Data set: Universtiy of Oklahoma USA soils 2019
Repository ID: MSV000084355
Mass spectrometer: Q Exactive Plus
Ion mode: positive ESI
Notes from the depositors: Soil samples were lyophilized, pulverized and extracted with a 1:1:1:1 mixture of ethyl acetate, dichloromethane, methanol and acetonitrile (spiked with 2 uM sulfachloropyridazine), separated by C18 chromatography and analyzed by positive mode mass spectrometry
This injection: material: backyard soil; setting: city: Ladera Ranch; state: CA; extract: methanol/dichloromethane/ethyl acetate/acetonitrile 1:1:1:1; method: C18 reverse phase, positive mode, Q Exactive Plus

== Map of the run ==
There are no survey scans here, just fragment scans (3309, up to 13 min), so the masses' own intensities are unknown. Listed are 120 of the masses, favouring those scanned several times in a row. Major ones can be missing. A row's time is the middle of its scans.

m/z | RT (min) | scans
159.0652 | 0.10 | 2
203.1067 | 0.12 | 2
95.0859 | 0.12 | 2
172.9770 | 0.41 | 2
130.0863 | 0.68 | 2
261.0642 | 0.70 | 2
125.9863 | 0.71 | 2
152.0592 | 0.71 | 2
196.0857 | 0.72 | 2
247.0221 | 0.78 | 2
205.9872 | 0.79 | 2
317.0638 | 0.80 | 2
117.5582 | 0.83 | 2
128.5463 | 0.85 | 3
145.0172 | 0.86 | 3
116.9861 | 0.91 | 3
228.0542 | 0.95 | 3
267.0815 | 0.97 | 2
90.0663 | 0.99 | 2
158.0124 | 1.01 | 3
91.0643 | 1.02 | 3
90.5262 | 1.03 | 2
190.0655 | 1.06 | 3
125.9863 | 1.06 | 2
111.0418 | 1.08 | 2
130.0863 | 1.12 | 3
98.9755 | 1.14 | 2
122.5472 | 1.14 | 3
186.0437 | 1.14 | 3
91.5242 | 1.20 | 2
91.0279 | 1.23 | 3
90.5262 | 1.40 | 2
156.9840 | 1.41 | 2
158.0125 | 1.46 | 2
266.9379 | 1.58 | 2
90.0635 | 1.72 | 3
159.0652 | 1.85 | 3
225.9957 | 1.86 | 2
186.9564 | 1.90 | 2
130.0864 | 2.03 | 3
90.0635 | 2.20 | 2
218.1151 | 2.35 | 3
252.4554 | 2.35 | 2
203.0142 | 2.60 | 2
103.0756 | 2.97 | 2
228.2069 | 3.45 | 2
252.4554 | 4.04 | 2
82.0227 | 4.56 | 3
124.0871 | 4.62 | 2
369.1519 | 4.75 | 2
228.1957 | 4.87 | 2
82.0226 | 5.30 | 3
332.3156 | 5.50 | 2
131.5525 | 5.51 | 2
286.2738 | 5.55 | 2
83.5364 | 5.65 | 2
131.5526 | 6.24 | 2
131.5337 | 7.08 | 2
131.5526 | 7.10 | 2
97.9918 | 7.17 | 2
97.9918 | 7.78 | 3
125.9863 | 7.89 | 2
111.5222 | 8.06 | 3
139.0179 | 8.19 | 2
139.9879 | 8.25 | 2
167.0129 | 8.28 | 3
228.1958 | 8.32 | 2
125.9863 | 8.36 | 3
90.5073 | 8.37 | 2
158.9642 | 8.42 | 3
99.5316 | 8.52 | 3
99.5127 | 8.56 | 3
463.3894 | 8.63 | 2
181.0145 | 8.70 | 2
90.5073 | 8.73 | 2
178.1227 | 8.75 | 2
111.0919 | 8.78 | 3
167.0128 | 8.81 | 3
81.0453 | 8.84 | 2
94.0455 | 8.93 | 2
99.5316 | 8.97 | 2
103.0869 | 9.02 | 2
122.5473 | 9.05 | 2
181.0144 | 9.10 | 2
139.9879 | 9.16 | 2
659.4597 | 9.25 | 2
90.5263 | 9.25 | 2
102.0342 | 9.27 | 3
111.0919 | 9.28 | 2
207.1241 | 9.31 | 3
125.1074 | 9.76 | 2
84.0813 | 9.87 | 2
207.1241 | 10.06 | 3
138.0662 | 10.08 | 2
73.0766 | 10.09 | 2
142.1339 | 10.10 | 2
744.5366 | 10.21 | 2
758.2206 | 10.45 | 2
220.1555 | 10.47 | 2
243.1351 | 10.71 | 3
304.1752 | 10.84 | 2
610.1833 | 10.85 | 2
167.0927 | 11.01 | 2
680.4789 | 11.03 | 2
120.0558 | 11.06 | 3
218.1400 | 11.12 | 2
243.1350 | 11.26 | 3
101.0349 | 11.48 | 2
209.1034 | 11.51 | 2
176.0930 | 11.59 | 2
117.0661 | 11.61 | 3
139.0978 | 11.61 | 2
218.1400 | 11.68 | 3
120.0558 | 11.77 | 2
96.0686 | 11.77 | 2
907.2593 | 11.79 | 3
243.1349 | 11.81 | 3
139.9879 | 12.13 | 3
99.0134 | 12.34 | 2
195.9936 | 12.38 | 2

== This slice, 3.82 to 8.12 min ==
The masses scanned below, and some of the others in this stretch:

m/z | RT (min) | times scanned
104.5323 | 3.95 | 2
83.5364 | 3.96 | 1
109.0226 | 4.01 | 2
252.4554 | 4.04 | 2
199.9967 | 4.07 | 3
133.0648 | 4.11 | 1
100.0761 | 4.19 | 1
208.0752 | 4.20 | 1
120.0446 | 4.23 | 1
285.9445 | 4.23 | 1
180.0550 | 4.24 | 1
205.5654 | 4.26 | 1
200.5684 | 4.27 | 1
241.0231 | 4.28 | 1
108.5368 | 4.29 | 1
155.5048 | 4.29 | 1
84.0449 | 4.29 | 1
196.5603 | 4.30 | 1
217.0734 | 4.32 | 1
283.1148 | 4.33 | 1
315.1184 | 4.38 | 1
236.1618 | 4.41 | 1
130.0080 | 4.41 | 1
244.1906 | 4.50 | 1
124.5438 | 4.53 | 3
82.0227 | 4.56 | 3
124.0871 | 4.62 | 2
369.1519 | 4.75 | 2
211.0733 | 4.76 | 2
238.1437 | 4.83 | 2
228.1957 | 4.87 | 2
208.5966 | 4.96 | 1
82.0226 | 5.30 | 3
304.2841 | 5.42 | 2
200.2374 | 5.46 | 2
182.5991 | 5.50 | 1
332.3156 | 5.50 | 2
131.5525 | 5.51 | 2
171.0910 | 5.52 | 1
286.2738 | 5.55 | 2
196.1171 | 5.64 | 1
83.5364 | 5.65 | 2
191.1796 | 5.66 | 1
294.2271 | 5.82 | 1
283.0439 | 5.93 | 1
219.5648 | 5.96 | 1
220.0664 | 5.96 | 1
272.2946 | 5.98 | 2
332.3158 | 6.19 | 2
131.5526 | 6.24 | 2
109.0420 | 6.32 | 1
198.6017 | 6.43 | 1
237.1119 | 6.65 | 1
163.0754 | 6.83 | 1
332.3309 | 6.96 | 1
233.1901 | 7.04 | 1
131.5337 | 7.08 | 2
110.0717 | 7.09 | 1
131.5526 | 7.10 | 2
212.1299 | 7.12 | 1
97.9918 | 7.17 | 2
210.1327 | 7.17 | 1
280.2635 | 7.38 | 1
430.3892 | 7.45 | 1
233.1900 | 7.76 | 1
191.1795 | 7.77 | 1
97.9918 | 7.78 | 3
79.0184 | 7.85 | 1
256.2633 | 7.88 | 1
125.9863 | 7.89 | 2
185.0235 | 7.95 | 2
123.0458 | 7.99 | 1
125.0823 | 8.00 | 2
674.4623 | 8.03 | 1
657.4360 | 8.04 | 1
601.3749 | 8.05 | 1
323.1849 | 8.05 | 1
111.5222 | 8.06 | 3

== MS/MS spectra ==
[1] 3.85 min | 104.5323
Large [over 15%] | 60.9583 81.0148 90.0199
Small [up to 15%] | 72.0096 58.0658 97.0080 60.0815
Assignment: No annotation.

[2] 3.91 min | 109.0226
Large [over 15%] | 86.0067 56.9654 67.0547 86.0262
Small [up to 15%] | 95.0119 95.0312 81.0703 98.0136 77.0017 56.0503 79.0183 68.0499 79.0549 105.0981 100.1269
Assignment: Not annotated.

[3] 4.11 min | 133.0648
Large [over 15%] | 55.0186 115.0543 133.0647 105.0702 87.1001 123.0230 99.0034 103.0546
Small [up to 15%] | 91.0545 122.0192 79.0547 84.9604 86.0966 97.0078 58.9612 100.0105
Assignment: C9H8O, [M+H]+: cinnamaldehyde or an isomer (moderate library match). O=CC=Cc1ccccc1. Class: Phenylpropanoids and polyketides > Cinnamaldehydes.
Annotated peaks: m/z 55.0186 C3H3O+ (loss of C6H6); m/z 79.0547 C6H7+ (loss of C3H2O); m/z 91.0545 C7H7+ (loss of C2H2O); m/z 103.0546 C8H7+ (loss of CH2O); m/z 105.0702 C8H9+ (loss of CO); m/z 115.0543 C9H7+ (loss of H2O); m/z 133.0647 precursor

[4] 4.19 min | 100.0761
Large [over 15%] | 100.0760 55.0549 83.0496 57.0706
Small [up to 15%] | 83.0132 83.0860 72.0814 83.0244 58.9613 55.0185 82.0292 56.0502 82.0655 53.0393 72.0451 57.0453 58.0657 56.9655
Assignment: The ion is C5H10NO+. (p = 1.00).
Annotated peaks: m/z 53.0393 C4H5+ (loss of CH5NO); m/z 55.0185 C3H3O+ (loss of C2H7N); m/z 55.0549 C4H7+ (loss of CH3NO); m/z 56.0502 C3H6N+ (loss of C2H4O); m/z 57.0706 C4H9+ (loss of HNCO); m/z 72.0814 C4H10N+ (loss of CO); m/z 82.0655 C5H8N+ (loss of H2O); m/z 83.0496 C5H7O+ (loss of NH3); m/z 100.0760 precursor

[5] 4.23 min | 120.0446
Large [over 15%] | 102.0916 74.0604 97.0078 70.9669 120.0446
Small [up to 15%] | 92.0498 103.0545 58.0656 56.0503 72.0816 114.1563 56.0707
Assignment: Ion formula probably C7H6NO+. The call may need more than this one scan.

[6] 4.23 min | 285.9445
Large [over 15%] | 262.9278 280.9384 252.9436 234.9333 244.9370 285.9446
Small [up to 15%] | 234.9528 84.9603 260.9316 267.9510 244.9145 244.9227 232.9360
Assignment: Likely inorganic or metal-containing ion. (p = 0.80)

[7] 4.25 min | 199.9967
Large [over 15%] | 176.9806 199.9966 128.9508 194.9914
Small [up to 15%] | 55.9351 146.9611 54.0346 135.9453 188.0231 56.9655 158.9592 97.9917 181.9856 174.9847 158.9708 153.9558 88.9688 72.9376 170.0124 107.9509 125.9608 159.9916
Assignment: Likely inorganic or metal-containing ion. (p = 0.80)

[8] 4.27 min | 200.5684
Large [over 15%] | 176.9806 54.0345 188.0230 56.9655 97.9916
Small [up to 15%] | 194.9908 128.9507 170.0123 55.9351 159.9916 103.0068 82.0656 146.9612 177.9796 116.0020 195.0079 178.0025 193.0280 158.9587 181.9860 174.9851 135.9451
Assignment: No annotation.

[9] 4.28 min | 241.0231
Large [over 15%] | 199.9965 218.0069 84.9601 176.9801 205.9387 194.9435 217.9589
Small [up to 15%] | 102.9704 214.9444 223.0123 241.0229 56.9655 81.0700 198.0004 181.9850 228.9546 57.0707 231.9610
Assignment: Reads as calcium adduct ion (CaC6H12NO5Na+). (p = 0.55)

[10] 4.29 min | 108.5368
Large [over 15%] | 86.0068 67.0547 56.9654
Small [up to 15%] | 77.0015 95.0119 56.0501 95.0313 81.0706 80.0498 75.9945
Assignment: Not annotated.

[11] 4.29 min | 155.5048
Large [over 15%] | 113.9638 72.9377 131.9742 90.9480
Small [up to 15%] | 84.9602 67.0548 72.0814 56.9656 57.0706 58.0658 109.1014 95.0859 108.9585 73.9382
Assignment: Likely inorganic or metal-containing ion. (p = 0.80)

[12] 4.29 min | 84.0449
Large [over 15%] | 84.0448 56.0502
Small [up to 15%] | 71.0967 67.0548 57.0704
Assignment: Likely formula C4H5NO ([M+H]+, ion C4H6NO+). This scan alone may not settle the call. (p = 0.75).
Annotated peaks: m/z 56.0502 C3H6N+ (loss of CO); m/z 84.0448 precursor

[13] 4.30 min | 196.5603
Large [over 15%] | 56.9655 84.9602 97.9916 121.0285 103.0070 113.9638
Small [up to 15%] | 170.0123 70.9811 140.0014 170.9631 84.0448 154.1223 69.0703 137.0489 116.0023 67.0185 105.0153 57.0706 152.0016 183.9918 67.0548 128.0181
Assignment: Unknown.

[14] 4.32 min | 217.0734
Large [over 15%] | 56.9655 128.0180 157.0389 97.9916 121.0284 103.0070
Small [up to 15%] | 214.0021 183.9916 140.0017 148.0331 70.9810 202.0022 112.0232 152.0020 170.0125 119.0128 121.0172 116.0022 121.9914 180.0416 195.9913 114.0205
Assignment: Reads as calcium adduct ion (CaC6H15N3O3+). (p = 0.55)

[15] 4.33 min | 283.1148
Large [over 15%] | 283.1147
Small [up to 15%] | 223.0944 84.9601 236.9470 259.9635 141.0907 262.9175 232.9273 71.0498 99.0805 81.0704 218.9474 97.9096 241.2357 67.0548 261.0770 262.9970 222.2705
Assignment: Likely formula C12H20O6 ([M+Na]+, ion C12H20NaO6+).

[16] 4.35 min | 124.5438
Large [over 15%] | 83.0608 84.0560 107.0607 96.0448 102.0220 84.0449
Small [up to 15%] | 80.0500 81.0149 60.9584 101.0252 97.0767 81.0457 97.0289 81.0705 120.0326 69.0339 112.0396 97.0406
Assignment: Unknown.

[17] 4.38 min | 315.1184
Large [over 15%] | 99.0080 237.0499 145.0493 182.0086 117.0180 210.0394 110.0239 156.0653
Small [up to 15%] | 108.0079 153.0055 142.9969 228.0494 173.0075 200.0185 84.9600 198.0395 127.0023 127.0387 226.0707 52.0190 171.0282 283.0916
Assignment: Ion formula probably C13H19N2O7+. (p = 0.61).
Annotated peaks: m/z 52.0190 C3H2N+; m/z 99.0080 C4H3O3+; m/z 110.0239 C5H4NO2+; m/z 117.0180 C4H5O4+; m/z 127.0023 C5H3O4+; m/z 127.0387 C6H7O3+; m/z 142.9969 C5H3O5+; m/z 145.0493 C6H9O4+; m/z 156.0653 C7H10NO3+; m/z 171.0282 C7H7O5+; m/z 173.0075 C6H5O6+; m/z 182.0086 C7H4NO5+; m/z 198.0395 C8H8NO5+; m/z 200.0185 C7H6NO6+; m/z 210.0394 C9H8NO5+; m/z 226.0707 C10H12NO5+ (loss of C3H7NO2); m/z 237.0499 C10H9N2O5+; m/z 283.0916 C12H15N2O6+ (loss of CH4O)

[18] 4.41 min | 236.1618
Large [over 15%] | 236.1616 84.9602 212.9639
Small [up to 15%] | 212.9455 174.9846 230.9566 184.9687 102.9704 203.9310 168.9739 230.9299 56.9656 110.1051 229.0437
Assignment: Likely inorganic or metal-containing ion. (p = 0.80)

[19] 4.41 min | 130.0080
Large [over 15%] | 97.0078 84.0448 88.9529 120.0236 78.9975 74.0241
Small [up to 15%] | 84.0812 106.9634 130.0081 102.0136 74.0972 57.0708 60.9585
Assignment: No annotation.

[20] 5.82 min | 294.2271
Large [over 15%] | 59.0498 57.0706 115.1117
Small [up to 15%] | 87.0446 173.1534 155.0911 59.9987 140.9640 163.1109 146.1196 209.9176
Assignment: Likely formula C14H28O5 ([M+NH4]+, ion C14H32NO5+). (p = 0.94).
Annotated peaks: m/z 57.0706 C4H9+; m/z 59.0498 C3H7O+; m/z 87.0446 C4H7O2+; m/z 115.1117 C7H15O+; m/z 173.1534 C10H21O2+

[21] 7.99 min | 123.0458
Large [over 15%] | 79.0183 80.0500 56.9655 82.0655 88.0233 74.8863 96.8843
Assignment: Low-mass fragments fit 79.0183 C5H3O+.

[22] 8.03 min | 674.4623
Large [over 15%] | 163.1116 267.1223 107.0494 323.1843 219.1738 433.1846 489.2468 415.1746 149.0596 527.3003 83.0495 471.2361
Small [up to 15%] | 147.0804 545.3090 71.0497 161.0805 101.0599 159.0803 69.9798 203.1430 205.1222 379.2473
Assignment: [M+NH4]+ of C39H60O8, probably CC(C)(C)c1cc(CCC(=O)OCC(CO)(CO)COC(=O)CCc2cc(C(C)(C)C)c(O)c(C(C)(C)C)c2)cc(C(C)(C)C)c1O. (p = 0.76). Likely class: Benzene and substituted derivatives.
Structure candidates for C39H60O8 [M+NH4]+, most likely first: CC(C)(C)c1cc(CCC(=O)OCC(CO)(CO)COC(=O)CCc2cc(C(C)(C)C)c(O)c(C(C)(C)C)c2)cc(C(C)(C)C)c1O (0.76); other (0.24)
Annotated peaks: m/z 71.0497 C4H7O+; m/z 83.0495 C5H7O+; m/z 101.0599 C5H9O2+; m/z 107.0494 C7H7O+ hydroxybenzyl; m/z 147.0804 C10H11O+; m/z 149.0596 C9H9O2+; m/z 159.0803 C11H11O+; m/z 161.0805 C7H13O4+; m/z 163.1116 C11H15O+; m/z 203.1430 C14H19O+; m/z 205.1222 C13H17O2+; m/z 219.1738 C15H23O+ (piece *Cc1cc(C(C)(C)C)c(O)c(C(C)(C)C)c1); m/z 267.1223 C14H19O5+; m/z 323.1843 C18H27O5+; m/z 379.2473 C22H35O5+; m/z 433.1846 C23H29O8+; m/z 489.2468 C27H37O8+; m/z 545.3090 C31H45O8+

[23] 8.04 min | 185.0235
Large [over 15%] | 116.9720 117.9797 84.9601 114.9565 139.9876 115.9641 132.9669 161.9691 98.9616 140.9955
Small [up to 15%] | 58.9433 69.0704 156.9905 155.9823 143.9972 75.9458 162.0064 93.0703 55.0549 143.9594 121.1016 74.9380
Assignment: Likely inorganic or metal-containing ion. (p = 0.80)

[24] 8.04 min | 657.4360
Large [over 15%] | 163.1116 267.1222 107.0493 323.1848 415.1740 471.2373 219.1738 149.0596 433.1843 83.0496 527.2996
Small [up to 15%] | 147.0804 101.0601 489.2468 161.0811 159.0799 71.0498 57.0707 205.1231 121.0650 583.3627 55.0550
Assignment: Appears at about the same time as scan 22, and the two masses fit one molecule, C39H60O8, as [M+NH4]+ there and [M+H]+ here. [M+H]+ of C39H60O8, probably CC(C)(C)c1cc(CCC(=O)OCC(CO)(CO)COC(=O)CCc2cc(C(C)(C)C)c(O)c(C(C)(C)C)c2)cc(C(C)(C)C)c1O. (p = 0.72). Likely class: Benzene and substituted derivatives.
Structure candidates for C39H60O8 [M+H]+, most likely first: CC(C)(C)c1cc(CCC(=O)OCC(CO)(CO)COC(=O)CCc2cc(C(C)(C)C)c(O)c(C(C)(C)C)c2)cc(C(C)(C)C)c1O (0.72); other (0.28)
Annotated peaks: m/z 57.0707 C4H9+ (piece *C(C)(C)C); m/z 71.0498 C4H7O+; m/z 83.0496 C5H7O+; m/z 101.0601 C5H9O2+; m/z 107.0493 C7H7O+ hydroxybenzyl; m/z 147.0804 C10H11O+; m/z 149.0596 C9H9O2+; m/z 159.0799 C11H11O+; m/z 161.0811 C7H13O4+; m/z 163.1116 C11H15O+; m/z 205.1231 C13H17O2+; m/z 219.1738 C15H23O+ (piece *Cc1cc(C(C)(C)C)c(O)c(C(C)(C)C)c1); m/z 267.1222 C14H19O5+; m/z 323.1848 C18H27O5+; m/z 415.1740 C23H27O7+; m/z 433.1843 C23H29O8+; m/z 471.2373 C27H35O7+; m/z 489.2468 C27H37O8+; m/z 527.2996 C31H43O7+

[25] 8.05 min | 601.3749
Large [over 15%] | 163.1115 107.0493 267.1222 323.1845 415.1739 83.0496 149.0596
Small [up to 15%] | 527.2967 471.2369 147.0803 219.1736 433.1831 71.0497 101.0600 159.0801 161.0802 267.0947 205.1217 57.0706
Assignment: Ion formula probably C35H53O8+. (p = 0.63).
Structure candidates for C35H52O8 [M+H]+, most likely first: CC(C)(C)c1cc(CCC(=O)OCC(CO)(CO)COC(=O)CCc2cc(C(C)(C)C)c(O)c(C(C)(C)C)c2)ccc1O (in silico) (0.16); other (0.84)
Annotated peaks: m/z 71.0497 C4H7O+; m/z 83.0496 C5H7O+; m/z 101.0600 C5H9O2+; m/z 107.0493 C7H7O+; m/z 147.0803 C10H11O+; m/z 149.0596 C9H9O2+; m/z 159.0801 C11H11O+; m/z 161.0802 C7H13O4+; m/z 163.1115 C11H15O+; m/z 219.1736 C15H23O+; m/z 267.1222 C14H19O5+; m/z 323.1845 C18H27O5+; m/z 415.1739 C23H27O7+; m/z 471.2369 C27H35O7+

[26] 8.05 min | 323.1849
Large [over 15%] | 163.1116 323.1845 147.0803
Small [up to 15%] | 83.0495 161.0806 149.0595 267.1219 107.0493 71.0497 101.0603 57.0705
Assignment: Ion formula probably C18H27O5+. (p = 0.60).
Structure candidates for C18H26O5 [M+H]+, most likely first: CC(C)(C)c1cc(CCC(=O)OCC2(CO)COC2)ccc1O (in silico) (0.14); other (0.86)
Annotated peaks: m/z 71.0497 C4H7O+; m/z 83.0495 C5H7O+; m/z 101.0603 C5H9O2+; m/z 107.0493 C7H7O+; m/z 147.0803 C10H11O+; m/z 149.0595 C9H9O2+; m/z 161.0806 C7H13O4+; m/z 163.1116 C11H15O+; m/z 267.1219 C14H19O5+ (loss of C4H8); m/z 323.1845 precursor

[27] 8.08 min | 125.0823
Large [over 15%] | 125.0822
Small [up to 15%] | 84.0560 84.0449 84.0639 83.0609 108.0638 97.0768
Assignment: Low-mass fragments fit 84.0449 C4H6NO+, 83.0609 C4H7N2+. Commonly read as 84.0449 (glutamate or glutamine fragment), though other structures fit.

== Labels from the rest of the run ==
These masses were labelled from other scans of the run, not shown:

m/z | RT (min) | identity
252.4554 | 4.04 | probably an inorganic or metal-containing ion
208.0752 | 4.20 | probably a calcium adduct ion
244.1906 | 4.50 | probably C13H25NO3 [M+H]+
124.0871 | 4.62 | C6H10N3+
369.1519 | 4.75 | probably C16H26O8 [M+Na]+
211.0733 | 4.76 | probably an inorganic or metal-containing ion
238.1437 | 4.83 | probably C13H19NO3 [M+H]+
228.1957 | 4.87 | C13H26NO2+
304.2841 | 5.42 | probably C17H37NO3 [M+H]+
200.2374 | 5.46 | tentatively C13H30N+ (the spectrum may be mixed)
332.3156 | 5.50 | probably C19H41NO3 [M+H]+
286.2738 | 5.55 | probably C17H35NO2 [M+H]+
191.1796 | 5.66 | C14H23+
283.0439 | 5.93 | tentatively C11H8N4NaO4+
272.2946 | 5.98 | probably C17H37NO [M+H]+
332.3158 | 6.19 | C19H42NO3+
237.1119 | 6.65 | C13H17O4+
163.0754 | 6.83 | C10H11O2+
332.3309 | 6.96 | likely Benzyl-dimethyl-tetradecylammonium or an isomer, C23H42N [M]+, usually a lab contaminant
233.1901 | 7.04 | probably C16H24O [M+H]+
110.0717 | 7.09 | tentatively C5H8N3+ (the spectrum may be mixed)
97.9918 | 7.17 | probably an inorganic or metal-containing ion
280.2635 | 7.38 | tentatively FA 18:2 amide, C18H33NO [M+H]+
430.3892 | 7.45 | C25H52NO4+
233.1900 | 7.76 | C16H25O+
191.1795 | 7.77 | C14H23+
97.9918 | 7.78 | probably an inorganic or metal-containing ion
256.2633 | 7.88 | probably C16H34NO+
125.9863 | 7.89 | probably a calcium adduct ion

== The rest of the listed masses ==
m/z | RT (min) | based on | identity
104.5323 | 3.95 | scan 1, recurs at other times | unknown (perhaps background, or a peak's tail)
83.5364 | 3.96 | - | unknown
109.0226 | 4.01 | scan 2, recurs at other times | unknown (perhaps background, or a peak's tail)
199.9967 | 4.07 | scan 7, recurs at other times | probably an inorganic or metal-containing ion (perhaps background, or a peak's tail)
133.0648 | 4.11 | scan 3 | tentatively cinnamaldehyde or an isomer, C9H8O [M+H]+
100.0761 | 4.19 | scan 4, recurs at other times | C5H10NO+ (perhaps background, or a peak's tail)
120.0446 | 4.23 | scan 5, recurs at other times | tentatively C7H6NO+ (perhaps background, or a peak's tail)
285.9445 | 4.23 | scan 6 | probably an inorganic or metal-containing ion
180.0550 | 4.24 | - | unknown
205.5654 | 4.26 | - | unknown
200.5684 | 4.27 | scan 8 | unknown
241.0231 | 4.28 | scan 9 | probably a calcium adduct ion
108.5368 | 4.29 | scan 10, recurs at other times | unknown (perhaps background, or a peak's tail)
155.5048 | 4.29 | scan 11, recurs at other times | probably an inorganic or metal-containing ion (perhaps background, or a peak's tail)
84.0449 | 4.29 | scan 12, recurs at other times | probably C4H5NO [M+H]+ (perhaps background, or a peak's tail)
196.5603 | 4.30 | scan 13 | unknown
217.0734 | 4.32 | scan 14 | probably a calcium adduct ion
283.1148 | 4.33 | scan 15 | probably C12H20O6 [M+Na]+
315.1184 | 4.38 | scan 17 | tentatively C13H19N2O7+
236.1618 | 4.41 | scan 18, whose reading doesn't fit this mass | unknown
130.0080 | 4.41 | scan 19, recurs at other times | unknown (perhaps background, or a peak's tail)
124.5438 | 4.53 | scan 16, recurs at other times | unknown (perhaps background, or a peak's tail)
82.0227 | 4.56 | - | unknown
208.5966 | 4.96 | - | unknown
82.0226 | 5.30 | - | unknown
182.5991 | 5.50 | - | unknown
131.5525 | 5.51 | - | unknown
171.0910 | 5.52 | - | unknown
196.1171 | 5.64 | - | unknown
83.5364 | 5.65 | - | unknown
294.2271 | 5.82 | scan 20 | probably C14H28O5 [M+NH4]+
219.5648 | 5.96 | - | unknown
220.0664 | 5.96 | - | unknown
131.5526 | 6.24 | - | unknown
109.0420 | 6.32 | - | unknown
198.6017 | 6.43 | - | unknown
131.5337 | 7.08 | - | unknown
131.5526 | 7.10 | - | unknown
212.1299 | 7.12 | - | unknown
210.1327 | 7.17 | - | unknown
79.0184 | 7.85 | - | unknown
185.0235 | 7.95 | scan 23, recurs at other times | probably an inorganic or metal-containing ion (perhaps background, or a peak's tail)
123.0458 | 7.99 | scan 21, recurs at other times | unknown (perhaps background, or a peak's tail)
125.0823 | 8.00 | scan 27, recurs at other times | unknown (perhaps background, or a peak's tail)
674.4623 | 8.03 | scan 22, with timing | probably [M+NH4]+ of the molecule that gives 657.4360 (C39H60O8), usually a lab contaminant
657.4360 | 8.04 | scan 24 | likely CC(C)(C)c1cc(CCC(=O)OCC(CO)(CO)COC(=O)CCc2cc(C(C)(C)C)c(O)c(C(C)(C)C)c2)cc(C(C)(C)C)c1O, C39H60O8 [M+H]+, usually a lab contaminant
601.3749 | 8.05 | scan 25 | tentatively C35H53O8+
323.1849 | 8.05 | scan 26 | tentatively C18H27O5+
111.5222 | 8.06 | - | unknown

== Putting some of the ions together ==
- At 8.04 min, 2 masses probably come from one molecule, likely CC(C)(C)c1cc(CCC(=O)OCC(CO)(CO)COC(=O)CCc2cc(C(C)(C)C)c(O)c(C(C)(C)C)c2)cc(C(C)(C)C)c1O (C39H60O8), usually a lab contaminant: 657.4360 [M+H]+ and 674.4623 [M+NH4]+.